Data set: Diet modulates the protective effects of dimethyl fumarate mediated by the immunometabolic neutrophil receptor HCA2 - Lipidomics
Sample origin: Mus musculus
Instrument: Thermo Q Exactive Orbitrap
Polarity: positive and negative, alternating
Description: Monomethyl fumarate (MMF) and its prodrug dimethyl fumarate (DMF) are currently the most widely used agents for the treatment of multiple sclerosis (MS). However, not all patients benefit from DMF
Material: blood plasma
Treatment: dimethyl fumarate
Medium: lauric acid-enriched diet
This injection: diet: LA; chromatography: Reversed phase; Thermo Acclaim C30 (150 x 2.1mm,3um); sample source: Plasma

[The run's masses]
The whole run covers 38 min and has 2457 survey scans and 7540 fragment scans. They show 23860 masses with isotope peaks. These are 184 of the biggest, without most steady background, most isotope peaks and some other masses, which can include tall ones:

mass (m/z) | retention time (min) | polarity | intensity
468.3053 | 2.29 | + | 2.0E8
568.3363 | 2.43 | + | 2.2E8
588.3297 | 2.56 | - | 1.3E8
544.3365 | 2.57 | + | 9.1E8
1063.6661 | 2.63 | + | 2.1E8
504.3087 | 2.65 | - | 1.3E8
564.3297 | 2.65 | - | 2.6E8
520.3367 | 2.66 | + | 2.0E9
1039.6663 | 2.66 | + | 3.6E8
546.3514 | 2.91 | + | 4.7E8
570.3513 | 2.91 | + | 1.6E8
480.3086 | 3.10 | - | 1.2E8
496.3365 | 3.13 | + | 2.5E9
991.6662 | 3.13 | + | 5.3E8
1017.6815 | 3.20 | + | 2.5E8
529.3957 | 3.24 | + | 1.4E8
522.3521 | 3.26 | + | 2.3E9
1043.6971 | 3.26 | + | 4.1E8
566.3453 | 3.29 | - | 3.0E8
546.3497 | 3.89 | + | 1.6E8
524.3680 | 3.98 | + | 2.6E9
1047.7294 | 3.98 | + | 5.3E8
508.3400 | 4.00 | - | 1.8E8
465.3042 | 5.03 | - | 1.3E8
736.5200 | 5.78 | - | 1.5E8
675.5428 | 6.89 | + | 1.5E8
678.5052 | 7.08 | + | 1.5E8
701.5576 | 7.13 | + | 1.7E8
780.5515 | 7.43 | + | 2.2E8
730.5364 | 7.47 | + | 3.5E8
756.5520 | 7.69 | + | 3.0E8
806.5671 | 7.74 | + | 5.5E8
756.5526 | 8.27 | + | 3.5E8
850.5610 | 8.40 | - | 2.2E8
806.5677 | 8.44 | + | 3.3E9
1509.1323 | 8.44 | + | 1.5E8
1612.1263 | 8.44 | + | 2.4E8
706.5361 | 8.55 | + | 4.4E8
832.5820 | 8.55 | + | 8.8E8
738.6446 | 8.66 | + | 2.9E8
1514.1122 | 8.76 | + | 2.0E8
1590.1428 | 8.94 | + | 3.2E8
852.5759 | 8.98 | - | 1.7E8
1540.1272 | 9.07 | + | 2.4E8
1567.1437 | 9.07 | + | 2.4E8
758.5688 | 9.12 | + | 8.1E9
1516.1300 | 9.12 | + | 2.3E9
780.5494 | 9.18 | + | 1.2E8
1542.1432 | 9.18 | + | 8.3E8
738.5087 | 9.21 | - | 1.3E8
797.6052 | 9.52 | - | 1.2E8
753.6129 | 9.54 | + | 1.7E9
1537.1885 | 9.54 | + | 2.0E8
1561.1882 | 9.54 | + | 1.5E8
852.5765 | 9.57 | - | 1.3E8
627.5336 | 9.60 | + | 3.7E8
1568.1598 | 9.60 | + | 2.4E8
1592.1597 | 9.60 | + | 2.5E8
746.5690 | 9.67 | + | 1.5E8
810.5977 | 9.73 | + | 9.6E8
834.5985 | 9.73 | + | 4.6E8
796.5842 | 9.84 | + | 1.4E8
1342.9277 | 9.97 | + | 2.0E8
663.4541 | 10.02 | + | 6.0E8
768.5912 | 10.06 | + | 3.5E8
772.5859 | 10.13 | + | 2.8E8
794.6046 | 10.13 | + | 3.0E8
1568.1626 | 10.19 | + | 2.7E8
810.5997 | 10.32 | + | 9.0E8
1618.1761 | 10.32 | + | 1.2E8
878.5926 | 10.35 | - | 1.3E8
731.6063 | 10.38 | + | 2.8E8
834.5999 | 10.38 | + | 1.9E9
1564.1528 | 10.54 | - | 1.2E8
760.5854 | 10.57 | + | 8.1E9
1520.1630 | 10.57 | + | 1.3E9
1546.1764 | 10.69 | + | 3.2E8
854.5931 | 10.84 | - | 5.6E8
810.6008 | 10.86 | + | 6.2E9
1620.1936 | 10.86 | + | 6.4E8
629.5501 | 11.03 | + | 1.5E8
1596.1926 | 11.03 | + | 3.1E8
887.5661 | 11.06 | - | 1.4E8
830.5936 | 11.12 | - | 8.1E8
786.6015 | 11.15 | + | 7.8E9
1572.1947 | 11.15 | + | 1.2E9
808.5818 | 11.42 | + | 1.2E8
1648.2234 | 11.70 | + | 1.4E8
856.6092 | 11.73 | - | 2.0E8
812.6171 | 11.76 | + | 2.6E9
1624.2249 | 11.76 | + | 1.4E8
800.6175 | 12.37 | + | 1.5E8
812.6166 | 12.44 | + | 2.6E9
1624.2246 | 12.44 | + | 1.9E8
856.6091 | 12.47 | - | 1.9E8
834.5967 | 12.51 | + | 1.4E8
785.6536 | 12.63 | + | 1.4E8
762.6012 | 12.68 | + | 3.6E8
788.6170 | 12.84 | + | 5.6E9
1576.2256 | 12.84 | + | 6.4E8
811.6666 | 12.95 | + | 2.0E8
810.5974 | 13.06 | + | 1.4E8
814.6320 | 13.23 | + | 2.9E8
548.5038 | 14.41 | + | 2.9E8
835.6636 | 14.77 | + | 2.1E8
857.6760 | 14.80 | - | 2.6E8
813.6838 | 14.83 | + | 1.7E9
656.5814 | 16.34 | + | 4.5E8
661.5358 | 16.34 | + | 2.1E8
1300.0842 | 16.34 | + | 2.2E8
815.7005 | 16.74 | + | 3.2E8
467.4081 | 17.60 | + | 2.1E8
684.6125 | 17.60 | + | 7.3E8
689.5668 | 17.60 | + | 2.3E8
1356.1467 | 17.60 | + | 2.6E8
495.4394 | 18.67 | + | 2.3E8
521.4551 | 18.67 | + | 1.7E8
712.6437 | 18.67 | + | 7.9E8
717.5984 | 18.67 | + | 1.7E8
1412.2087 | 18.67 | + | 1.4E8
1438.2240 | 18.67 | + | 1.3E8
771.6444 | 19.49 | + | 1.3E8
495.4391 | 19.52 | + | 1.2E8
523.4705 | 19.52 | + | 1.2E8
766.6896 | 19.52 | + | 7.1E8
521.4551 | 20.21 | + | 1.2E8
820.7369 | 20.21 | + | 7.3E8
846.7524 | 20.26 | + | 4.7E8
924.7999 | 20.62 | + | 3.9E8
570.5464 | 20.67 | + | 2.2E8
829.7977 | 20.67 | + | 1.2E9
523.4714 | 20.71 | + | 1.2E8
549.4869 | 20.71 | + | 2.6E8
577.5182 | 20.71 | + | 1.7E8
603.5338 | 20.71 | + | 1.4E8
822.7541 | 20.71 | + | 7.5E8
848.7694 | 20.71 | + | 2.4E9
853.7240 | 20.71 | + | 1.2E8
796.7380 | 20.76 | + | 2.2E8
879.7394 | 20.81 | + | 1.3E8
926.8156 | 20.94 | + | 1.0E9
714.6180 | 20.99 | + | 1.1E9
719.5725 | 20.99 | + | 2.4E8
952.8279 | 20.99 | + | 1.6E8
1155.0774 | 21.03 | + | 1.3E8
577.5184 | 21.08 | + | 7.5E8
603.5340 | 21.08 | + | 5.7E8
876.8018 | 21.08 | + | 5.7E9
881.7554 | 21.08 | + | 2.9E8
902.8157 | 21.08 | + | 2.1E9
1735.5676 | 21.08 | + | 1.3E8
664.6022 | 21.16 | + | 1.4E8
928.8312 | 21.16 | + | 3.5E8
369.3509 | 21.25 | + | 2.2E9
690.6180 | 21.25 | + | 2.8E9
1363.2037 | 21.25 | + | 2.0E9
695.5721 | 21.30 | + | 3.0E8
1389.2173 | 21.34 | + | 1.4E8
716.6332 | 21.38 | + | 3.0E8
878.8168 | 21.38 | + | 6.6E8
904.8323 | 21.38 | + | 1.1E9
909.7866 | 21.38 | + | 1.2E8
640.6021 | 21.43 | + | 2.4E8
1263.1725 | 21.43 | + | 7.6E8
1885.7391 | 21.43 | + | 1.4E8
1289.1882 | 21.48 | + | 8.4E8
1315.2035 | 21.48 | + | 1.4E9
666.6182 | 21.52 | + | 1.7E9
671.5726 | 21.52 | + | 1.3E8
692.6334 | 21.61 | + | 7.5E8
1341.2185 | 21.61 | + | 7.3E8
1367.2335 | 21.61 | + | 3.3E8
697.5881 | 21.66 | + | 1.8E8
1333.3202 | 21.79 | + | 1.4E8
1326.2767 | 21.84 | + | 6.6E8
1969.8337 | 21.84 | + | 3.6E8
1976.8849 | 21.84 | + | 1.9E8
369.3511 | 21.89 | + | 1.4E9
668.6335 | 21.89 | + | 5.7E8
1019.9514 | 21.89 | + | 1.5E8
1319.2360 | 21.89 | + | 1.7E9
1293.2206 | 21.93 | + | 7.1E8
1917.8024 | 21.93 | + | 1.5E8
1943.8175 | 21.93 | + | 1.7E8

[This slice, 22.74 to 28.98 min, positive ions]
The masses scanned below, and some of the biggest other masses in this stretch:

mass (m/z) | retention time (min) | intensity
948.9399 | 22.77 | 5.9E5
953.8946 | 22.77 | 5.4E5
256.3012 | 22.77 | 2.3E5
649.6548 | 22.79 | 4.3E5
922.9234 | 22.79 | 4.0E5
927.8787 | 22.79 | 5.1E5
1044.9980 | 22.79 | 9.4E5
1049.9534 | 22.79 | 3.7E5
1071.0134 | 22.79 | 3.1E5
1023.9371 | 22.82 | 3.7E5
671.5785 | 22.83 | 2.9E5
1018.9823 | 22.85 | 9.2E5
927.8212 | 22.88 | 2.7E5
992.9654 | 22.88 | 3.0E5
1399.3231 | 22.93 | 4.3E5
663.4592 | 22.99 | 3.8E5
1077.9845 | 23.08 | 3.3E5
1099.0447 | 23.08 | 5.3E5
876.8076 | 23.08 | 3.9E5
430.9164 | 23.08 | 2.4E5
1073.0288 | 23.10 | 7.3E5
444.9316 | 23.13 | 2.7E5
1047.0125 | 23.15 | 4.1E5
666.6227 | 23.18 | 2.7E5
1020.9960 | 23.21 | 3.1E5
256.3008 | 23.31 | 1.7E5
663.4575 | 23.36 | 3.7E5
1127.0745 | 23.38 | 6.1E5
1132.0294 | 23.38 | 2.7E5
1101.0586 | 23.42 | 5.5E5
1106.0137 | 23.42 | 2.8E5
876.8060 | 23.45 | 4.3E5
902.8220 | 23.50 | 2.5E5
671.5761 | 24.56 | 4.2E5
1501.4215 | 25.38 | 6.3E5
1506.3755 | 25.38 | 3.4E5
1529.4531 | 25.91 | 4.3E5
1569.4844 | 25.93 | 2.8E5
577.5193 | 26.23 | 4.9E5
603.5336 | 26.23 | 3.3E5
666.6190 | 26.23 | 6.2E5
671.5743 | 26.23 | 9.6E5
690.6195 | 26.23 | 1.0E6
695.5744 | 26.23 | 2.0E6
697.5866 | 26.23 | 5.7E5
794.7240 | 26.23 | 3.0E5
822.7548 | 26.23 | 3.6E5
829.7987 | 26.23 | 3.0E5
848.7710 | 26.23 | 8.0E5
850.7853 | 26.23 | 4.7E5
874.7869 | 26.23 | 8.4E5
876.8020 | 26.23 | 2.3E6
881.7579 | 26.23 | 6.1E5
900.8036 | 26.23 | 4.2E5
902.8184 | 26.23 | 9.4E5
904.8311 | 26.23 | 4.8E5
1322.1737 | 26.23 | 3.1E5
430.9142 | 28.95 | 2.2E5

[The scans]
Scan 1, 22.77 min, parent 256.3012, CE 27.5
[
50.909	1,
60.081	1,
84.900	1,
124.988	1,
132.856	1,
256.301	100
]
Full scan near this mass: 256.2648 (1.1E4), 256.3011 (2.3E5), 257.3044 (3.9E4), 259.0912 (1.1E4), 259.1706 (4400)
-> Ion formula probably C17H38N+.

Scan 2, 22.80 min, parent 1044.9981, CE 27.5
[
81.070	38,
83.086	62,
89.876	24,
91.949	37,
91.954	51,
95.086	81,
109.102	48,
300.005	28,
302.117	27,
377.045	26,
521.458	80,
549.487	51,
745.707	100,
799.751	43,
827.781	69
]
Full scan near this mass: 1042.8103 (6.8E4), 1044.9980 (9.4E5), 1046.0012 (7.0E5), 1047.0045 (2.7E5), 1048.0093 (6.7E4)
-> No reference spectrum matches. No formula scored well. Small ions: 109.102 C8H13+, 95.086 C7H11+, 83.086 C6H11+, 81.070 C6H9+.

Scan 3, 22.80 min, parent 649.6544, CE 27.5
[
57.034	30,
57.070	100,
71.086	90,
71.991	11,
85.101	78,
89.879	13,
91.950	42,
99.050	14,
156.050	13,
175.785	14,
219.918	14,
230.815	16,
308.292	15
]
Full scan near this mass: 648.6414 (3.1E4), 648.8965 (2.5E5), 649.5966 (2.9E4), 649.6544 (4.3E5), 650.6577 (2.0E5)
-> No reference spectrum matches. Candidate ion formulas, none certain: C43H85O3+ 0.16. Small ions: 85.101 C6H13+, 71.086 C5H11+, 57.070 C4H9+, 57.034 C3H5O+.

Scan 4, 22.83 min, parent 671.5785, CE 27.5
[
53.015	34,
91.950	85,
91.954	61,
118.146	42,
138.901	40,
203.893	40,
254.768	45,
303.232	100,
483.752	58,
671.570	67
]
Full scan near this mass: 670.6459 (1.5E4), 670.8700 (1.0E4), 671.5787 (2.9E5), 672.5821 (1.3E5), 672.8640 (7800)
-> Reads as inorganic or metal-containing ion. Estimated probability 0.65.

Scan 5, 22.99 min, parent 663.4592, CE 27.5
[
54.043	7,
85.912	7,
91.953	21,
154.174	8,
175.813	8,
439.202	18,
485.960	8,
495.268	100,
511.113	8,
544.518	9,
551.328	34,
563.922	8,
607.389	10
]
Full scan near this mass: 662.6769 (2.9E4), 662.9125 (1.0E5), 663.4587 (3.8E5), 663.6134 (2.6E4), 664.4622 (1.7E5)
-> Tentatively Tris(2,4-di-tert-butylphenyl)phosphate, CC(C)(C)c1ccc(OP(=O)(Oc2ccc(C(C)(C)C)cc2C(C)(C)C)Oc2ccc(C(C)(C)C)cc2C(C)(C)C)c(C(C)(C)C)c1 (C42H63O4P, [M+H]+). A better scan would help confirm this. Estimated probability 0.64.
Assigned peaks: 439.202 C26H32O4P+; 495.268 C30H40O4P+; 551.328 C34H48O4P+; 607.389 C38H56O4P+
Chance of each structure for C42H63O4P [M+H]+: Tris(2,4-di-tert-butylphenyl)phosphate, CC(C)(C)c1ccc(OP(=O)(Oc2ccc(C(C)(C)C)cc2C(C)(C)C)Oc2ccc(C(C)(C)C)cc2C(C)(C)C)c(C(C)(C)C)c1: 64%; tris(3,5-ditert-butylphenyl) phosphate, CC(C)(C)c1cc(OP(=O)(Oc2cc(C(C)(C)C)cc(C(C)(C)C)c2)Oc2cc(C(C)(C)C)cc(C(C)(C)C)c2)cc(C(C)(C)C)c1: 6%; not listed: 30%

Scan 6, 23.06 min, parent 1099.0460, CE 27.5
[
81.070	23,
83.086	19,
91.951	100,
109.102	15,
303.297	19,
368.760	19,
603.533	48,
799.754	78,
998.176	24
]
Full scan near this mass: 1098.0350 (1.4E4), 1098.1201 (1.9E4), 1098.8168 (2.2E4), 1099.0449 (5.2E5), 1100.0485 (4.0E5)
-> Ion formula probably C71H136NO6+. A better scan would help confirm this. Some main peaks are unassigned, so the spectrum may be mixed.

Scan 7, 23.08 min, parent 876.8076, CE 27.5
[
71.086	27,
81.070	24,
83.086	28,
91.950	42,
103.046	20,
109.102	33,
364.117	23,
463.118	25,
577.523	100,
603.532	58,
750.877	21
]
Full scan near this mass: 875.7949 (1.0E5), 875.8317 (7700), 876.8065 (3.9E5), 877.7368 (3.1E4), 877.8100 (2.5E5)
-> Ion formula probably C55H106NO6+.
Assigned peaks: 71.086 C5H11+; 81.070 C6H9+; 83.086 C6H11+; 109.102 C8H13+; 577.523 C37H69O4+; 603.532 C39H71O4+

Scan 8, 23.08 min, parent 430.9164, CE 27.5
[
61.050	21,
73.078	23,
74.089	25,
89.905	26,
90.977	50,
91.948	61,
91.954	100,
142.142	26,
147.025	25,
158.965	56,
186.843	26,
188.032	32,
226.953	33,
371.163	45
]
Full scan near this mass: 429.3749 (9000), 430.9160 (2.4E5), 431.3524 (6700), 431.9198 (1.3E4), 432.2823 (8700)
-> Reads as salt cluster ion. Estimated probability 0.80.

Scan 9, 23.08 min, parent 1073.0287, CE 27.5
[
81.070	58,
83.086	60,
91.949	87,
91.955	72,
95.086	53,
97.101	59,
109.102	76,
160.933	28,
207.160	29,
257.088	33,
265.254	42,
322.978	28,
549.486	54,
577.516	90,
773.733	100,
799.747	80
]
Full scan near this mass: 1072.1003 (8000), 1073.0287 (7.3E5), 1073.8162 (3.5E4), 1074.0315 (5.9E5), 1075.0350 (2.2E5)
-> Ion formula C69H134NO6+; adduct and structure open. Estimated probability 0.96. Likely class: Glycerolipids. A better scan would help confirm this.
Assigned peaks: 81.070 C6H9+; 83.086 C6H11+; 95.086 C7H11+; 97.101 C7H13+; 109.102 C8H13+; 207.160 C10H23O4+; 265.254 C18H33O+

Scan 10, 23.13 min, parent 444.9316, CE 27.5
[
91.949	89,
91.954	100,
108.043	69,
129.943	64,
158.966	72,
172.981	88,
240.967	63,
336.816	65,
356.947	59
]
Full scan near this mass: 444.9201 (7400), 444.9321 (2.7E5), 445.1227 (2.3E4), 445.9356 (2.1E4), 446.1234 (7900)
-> Reads as inorganic or metal-containing ion. Estimated probability 0.65.

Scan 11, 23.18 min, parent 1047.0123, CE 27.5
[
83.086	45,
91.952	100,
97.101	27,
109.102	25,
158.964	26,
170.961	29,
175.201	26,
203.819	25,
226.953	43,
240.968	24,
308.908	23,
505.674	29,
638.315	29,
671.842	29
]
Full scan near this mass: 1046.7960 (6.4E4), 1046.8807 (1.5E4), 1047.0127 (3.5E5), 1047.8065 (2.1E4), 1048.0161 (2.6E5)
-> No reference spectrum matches. No formula scored well. Small ions: 109.102 C8H13+, 97.101 C7H13+, 83.086 C6H11+.

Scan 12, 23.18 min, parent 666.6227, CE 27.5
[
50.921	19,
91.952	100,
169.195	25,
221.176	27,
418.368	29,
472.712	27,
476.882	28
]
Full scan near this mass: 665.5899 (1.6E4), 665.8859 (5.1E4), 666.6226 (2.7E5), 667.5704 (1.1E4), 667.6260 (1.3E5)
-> Reads as inorganic or metal-containing ion. Estimated probability 0.65.

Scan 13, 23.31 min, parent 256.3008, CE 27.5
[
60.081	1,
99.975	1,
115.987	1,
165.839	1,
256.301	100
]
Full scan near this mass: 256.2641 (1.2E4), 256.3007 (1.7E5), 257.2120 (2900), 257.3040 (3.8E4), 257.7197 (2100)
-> Ion formula probably C17H38N+.

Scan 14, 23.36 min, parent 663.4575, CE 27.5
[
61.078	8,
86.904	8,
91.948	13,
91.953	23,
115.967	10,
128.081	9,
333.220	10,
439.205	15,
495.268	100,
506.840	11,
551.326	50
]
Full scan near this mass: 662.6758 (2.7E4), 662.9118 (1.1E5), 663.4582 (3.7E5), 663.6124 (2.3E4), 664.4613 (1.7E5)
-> Likely Tris(2,4-di-tert-butylphenyl)phosphate, CC(C)(C)c1ccc(OP(=O)(Oc2ccc(C(C)(C)C)cc2C(C)(C)C)Oc2ccc(C(C)(C)C)cc2C(C)(C)C)c(C(C)(C)C)c1 or a close isomer (C42H63O4P, [M+H]+). Estimated probability 0.81.
Assigned peaks: 439.205 C26H32O4P+; 495.268 C30H40O4P+; 551.326 C34H48O4P+
Chance of each structure for C42H63O4P [M+H]+: Tris(2,4-di-tert-butylphenyl)phosphate, CC(C)(C)c1ccc(OP(=O)(Oc2ccc(C(C)(C)C)cc2C(C)(C)C)Oc2ccc(C(C)(C)C)cc2C(C)(C)C)c(C(C)(C)C)c1: 33%; tris(3,5-ditert-butylphenyl) phosphate, CC(C)(C)c1cc(OP(=O)(Oc2cc(C(C)(C)C)cc(C(C)(C)C)c2)Oc2cc(C(C)(C)C)cc(C(C)(C)C)c2)cc(C(C)(C)C)c1: 7%; not listed: 60%

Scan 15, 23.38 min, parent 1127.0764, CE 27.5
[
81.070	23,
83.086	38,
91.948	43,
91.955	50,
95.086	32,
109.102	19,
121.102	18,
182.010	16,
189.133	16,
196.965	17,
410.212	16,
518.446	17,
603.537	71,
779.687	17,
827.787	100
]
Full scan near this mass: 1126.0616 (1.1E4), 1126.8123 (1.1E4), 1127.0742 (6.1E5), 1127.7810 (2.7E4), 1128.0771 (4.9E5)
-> Likely formula C73H136O6 ([M+NH4]+, ion C73H140NO6+). Estimated probability 0.92. Likely class: Glycerolipids. A better scan would help confirm this.
Assigned peaks: 81.070 C6H9+; 83.086 C6H11+; 95.086 C7H11+; 109.102 C8H13+; 121.102 C9H13+; 182.010 C7H4NO5+; 518.446 C29H60NO6+; 827.787 C55H103O4+

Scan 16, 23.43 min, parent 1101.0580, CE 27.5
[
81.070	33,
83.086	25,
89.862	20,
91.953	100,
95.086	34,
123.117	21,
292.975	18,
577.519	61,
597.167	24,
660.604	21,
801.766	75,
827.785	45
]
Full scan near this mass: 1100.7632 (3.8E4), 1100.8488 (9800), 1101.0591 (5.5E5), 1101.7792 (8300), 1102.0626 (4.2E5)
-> Ion formula C71H138NO6+; adduct and structure open. Estimated probability 1.00. Likely class: Glycerolipids.
Assigned peaks: 81.070 C6H9+; 83.086 C6H11+; 95.086 C7H11+; 123.117 C9H15+; 801.766 C53H101O4+; 827.785 C55H103O4+

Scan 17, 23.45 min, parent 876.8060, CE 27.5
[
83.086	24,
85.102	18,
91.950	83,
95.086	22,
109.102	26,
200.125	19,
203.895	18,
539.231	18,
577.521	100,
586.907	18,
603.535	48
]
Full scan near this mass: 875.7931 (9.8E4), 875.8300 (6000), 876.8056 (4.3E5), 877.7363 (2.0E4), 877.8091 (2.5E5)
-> Ion formula probably C55H106NO6+.
Assigned peaks: 83.086 C6H11+; 85.102 C6H13+; 95.086 C7H11+; 109.102 C8H13+; 577.521 C37H69O4+; 603.535 C39H71O4+

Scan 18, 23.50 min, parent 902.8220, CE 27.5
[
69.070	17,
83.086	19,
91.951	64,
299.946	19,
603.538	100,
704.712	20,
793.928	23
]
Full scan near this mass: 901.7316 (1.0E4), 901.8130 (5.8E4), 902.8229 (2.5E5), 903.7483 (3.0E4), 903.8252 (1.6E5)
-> Likely formula C57H104O6 ([M+NH4]+, ion C57H108NO6+). Estimated probability 0.92. Likely class: Glycerolipids. A better scan would help confirm this.
Assigned peaks: 69.070 C5H9+; 83.086 C6H11+; 603.538 C39H71O4+

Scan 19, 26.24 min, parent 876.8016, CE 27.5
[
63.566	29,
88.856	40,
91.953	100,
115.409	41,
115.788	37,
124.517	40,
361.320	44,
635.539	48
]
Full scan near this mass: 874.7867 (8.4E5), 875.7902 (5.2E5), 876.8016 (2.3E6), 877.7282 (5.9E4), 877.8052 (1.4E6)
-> Ion formula probably C55H106NO6+. A better scan would help confirm this. Some main peaks are unassigned, so the spectrum may be mixed.

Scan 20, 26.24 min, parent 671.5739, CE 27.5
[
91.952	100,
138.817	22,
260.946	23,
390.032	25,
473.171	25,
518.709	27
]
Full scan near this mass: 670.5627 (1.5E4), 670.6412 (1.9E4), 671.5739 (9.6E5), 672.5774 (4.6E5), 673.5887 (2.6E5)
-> Reads as inorganic or metal-containing ion. Estimated probability 0.65.

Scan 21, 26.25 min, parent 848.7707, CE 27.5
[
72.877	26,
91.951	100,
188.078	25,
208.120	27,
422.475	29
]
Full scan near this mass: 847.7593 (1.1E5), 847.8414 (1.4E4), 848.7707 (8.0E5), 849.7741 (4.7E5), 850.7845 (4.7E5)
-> Ion formula probably C53H102NO6+. A better scan would help confirm this. Some main peaks are unassigned, so the spectrum may be mixed.

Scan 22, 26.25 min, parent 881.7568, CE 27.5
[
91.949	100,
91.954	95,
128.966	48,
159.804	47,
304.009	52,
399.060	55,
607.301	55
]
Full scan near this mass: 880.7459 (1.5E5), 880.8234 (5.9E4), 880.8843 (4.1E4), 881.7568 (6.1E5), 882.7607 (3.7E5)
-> Ion formula probably C55H102NaO6+. Another ion of the same compound would help confirm this. Some main peaks are unassigned, so the spectrum may be mixed.

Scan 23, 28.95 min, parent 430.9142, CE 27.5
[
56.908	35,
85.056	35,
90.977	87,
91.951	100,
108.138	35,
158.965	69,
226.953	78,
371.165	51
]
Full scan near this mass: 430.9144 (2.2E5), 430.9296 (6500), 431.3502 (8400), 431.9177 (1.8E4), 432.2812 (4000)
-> Reads as salt cluster ion. Estimated probability 0.80.

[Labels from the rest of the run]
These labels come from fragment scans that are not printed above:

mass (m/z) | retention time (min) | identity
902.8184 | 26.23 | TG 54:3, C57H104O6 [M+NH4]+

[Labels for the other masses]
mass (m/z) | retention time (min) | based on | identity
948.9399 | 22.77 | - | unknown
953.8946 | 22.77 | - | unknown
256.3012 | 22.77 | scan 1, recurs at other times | tentatively C17H38N+ (perhaps background, or a peak's tail)
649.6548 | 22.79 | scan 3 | unknown
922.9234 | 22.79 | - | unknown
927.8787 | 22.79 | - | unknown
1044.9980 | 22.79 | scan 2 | unknown
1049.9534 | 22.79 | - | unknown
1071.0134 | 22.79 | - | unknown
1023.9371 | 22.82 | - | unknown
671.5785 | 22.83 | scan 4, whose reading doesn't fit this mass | unknown
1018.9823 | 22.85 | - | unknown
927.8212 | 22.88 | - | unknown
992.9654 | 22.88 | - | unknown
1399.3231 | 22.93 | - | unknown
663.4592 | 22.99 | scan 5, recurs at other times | tentatively Tris(2,4-di-tert-butylphenyl)phosphate, C42H63O4P [M+H]+, usually a lab contaminant (perhaps background, or a peak's tail)
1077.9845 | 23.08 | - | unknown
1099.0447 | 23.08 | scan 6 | tentatively C71H136NO6+ (the spectrum may be mixed)
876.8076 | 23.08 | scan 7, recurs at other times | tentatively C55H106NO6+ (perhaps background, or a peak's tail)
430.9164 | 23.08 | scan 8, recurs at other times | probably a salt cluster ion (perhaps background, or a peak's tail)
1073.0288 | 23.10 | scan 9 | probably C69H134NO6+
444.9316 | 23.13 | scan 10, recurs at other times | probably an inorganic or metal-containing ion (perhaps background, or a peak's tail)
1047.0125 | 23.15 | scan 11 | unknown
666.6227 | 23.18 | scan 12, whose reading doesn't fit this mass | unknown
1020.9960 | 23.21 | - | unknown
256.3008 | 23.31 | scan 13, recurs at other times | tentatively C17H38N+ (perhaps background, or a peak's tail)
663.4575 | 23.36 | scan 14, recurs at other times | likely Tris(2,4-di-tert-butylphenyl)phosphate or an isomer, C42H63O4P [M+H]+, usually a lab contaminant (perhaps background, or a peak's tail)
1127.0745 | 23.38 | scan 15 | probably C73H136O6 [M+NH4]+
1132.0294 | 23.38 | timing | probably [M+Na]+ of the molecule that gives 1127.0745 (C73H136O6)
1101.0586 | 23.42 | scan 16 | C71H138NO6+
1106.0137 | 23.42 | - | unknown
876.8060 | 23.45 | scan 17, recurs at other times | tentatively C55H106NO6+ (perhaps background, or a peak's tail)
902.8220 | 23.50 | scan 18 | probably C57H104O6 [M+NH4]+
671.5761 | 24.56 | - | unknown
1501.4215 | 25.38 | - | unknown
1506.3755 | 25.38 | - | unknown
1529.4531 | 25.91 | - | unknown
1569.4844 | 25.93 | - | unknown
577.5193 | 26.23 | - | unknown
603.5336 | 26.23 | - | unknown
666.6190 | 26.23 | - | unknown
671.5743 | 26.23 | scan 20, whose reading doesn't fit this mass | unknown
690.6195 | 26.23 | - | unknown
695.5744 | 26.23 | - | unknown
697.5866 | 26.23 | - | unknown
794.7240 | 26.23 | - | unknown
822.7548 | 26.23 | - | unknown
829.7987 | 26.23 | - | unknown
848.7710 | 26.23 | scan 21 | tentatively C53H102NO6+ (the spectrum may be mixed)
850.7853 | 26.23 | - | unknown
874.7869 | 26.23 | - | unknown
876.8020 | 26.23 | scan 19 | tentatively C55H106NO6+ (the spectrum may be mixed)
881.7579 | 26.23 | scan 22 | tentatively C55H102NaO6+ (the spectrum may be mixed)
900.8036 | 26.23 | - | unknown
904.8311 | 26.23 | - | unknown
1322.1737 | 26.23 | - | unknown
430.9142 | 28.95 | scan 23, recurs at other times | probably a salt cluster ion (perhaps background, or a peak's tail)

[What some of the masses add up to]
- At 23.38 min, 2 masses probably come from one molecule, C73H136O6: 1127.0745 [M+NH4]+ and 1132.0294 [M+Na]+.